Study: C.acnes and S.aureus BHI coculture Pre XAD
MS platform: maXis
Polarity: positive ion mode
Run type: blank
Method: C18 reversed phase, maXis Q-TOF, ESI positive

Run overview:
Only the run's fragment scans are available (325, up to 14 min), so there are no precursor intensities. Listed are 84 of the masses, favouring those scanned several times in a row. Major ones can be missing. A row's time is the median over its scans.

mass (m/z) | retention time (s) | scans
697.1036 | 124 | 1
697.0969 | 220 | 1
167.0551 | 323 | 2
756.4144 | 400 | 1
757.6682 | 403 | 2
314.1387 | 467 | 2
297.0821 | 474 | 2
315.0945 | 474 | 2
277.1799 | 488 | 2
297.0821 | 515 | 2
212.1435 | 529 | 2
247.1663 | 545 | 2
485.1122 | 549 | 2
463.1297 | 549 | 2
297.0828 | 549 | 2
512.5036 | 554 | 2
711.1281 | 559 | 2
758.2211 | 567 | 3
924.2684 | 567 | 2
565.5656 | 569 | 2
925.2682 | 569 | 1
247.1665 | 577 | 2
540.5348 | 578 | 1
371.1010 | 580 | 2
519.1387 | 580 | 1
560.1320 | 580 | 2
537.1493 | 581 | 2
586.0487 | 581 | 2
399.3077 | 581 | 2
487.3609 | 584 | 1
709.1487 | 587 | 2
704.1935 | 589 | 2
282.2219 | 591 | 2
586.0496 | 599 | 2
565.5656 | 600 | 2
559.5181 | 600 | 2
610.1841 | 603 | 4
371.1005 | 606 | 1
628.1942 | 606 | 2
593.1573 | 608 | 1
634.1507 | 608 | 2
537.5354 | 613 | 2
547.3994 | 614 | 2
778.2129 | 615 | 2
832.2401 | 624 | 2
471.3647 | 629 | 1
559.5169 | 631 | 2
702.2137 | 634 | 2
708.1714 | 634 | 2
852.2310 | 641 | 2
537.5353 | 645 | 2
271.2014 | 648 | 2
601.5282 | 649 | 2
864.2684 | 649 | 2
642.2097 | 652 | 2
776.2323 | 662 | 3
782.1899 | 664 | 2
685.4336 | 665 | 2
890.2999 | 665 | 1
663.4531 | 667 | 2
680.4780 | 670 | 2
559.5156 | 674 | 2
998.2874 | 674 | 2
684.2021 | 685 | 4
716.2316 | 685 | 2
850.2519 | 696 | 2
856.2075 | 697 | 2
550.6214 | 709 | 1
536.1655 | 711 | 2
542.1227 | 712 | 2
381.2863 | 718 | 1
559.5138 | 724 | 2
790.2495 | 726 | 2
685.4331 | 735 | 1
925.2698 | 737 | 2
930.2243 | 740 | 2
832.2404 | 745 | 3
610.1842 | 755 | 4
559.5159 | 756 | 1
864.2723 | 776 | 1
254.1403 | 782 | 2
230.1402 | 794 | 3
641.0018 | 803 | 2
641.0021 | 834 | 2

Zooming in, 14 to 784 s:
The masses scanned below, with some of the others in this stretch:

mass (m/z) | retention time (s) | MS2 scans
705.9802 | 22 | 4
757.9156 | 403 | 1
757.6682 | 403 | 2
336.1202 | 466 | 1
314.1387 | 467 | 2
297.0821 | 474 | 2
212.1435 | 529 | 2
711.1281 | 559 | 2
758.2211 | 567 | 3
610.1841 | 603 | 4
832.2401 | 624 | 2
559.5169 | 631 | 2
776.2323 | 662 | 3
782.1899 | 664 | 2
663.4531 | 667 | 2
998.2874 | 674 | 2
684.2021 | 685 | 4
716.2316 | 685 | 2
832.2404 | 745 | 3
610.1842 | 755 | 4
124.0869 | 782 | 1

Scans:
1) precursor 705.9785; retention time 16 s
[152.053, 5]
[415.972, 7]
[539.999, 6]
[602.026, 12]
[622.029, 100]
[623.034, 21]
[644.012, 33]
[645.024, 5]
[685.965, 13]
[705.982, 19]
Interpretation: Level 4: C19H22FNO20S2 | [M+K]+.
Peak formulas, by exact mass:
  705.982 = C19H22FKNO20S2+ precursor
  644.012 = C19H22FKO19S+•
  622.029 = C19H21KNO20+ (loss of HFS2)

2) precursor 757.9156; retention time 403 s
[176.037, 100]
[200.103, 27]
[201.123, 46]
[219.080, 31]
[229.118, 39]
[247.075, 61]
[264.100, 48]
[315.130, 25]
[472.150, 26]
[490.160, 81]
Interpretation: Not annotated.

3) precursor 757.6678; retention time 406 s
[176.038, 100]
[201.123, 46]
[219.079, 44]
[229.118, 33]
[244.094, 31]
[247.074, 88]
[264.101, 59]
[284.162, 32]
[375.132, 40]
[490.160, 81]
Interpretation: No annotation.

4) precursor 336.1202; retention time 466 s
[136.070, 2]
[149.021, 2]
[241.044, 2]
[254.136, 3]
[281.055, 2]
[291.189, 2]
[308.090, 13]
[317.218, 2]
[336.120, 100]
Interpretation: Ion formula probably C18H19NNaO4+. Confidence 0.69.
Peak formulas, by exact mass:
  336.120 = C18H19NNaO4+ precursor
  308.090 = C16H15NNaO4+ (loss of C2H4)
  149.021 = C6H6NaO3+

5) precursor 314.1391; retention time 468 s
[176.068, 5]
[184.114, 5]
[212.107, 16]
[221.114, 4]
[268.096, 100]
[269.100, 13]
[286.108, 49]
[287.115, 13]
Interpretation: Composition C18H20NO4+; not identified further. Confidence 1.00. Likely class: Coumarins and derivatives.
Peak formulas, by exact mass:
  287.115 = C16H17NO4+•
  286.108 = C16H16NO4+ (loss of C2H4)
  268.096 = C16H14NO3+ (loss of C2H6O)
  212.107 = C14H14NO+

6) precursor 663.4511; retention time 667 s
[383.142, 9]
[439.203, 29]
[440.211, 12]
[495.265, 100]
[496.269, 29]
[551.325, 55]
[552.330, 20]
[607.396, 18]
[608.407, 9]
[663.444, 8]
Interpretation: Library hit: Tris(2,4-di-tert-butylphenyl)phosphate; C42H63O4P; [M+H]+; CC(C)(C)c1ccc(OP(=O)(Oc2ccc(C(C)(C)C)cc2C(C)(C)C)Oc2ccc(C(C)(C)C)cc2C(C)(C)C)c(C(C)(C)C)c1.
Peak formulas, by exact mass:
  495.265 = C30H40O4P+
  440.211 = C26H33O4P+•
  439.203 = C26H32O4P+
  383.142 = C22H24O4P+

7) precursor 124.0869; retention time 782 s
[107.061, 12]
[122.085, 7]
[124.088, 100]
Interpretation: C6H10N3+; most likely C6H9N3 as [M+H]+. No structure assigned. Confidence 0.97.
Peak formulas, by exact mass:
  107.061 = C6H7N2+ (loss of NH3)
Possible structures for C6H9N3 [M+H]+ (probability):
  benzene-1,3,5-triamine, Nc1cc(N)cc(N)c1: 27%
  benzene-1,2,4-triamine, Nc1ccc(N)c(N)c1: 7%
  2-amino-4,6-dimethylpyrimidine, Cc1cc(C)nc(N)n1: 4%
  other: 62%

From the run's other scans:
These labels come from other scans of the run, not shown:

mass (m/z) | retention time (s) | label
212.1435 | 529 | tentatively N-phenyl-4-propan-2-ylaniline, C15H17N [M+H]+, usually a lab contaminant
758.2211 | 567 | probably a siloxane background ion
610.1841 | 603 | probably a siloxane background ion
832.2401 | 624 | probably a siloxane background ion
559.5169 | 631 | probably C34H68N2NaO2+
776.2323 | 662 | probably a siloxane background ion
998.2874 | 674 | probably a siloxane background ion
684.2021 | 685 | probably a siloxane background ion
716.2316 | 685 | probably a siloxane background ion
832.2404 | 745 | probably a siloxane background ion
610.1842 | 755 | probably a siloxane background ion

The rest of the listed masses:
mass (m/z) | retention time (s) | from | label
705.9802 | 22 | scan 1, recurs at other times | probably C19H22FNO20S2 [M+K]+ (perhaps background, or a peak's tail)
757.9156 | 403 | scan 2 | unassigned
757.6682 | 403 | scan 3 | unassigned
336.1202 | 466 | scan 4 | tentatively C18H19NNaO4+
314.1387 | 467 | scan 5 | C18H20NO4+
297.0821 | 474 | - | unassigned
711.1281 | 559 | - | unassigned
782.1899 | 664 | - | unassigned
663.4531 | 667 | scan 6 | putatively Tris(2,4-di-tert-butylphenyl)phosphate, C42H63O4P [M+H]+, usually a lab contaminant
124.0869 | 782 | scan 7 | probably C6H9N3 [M+H]+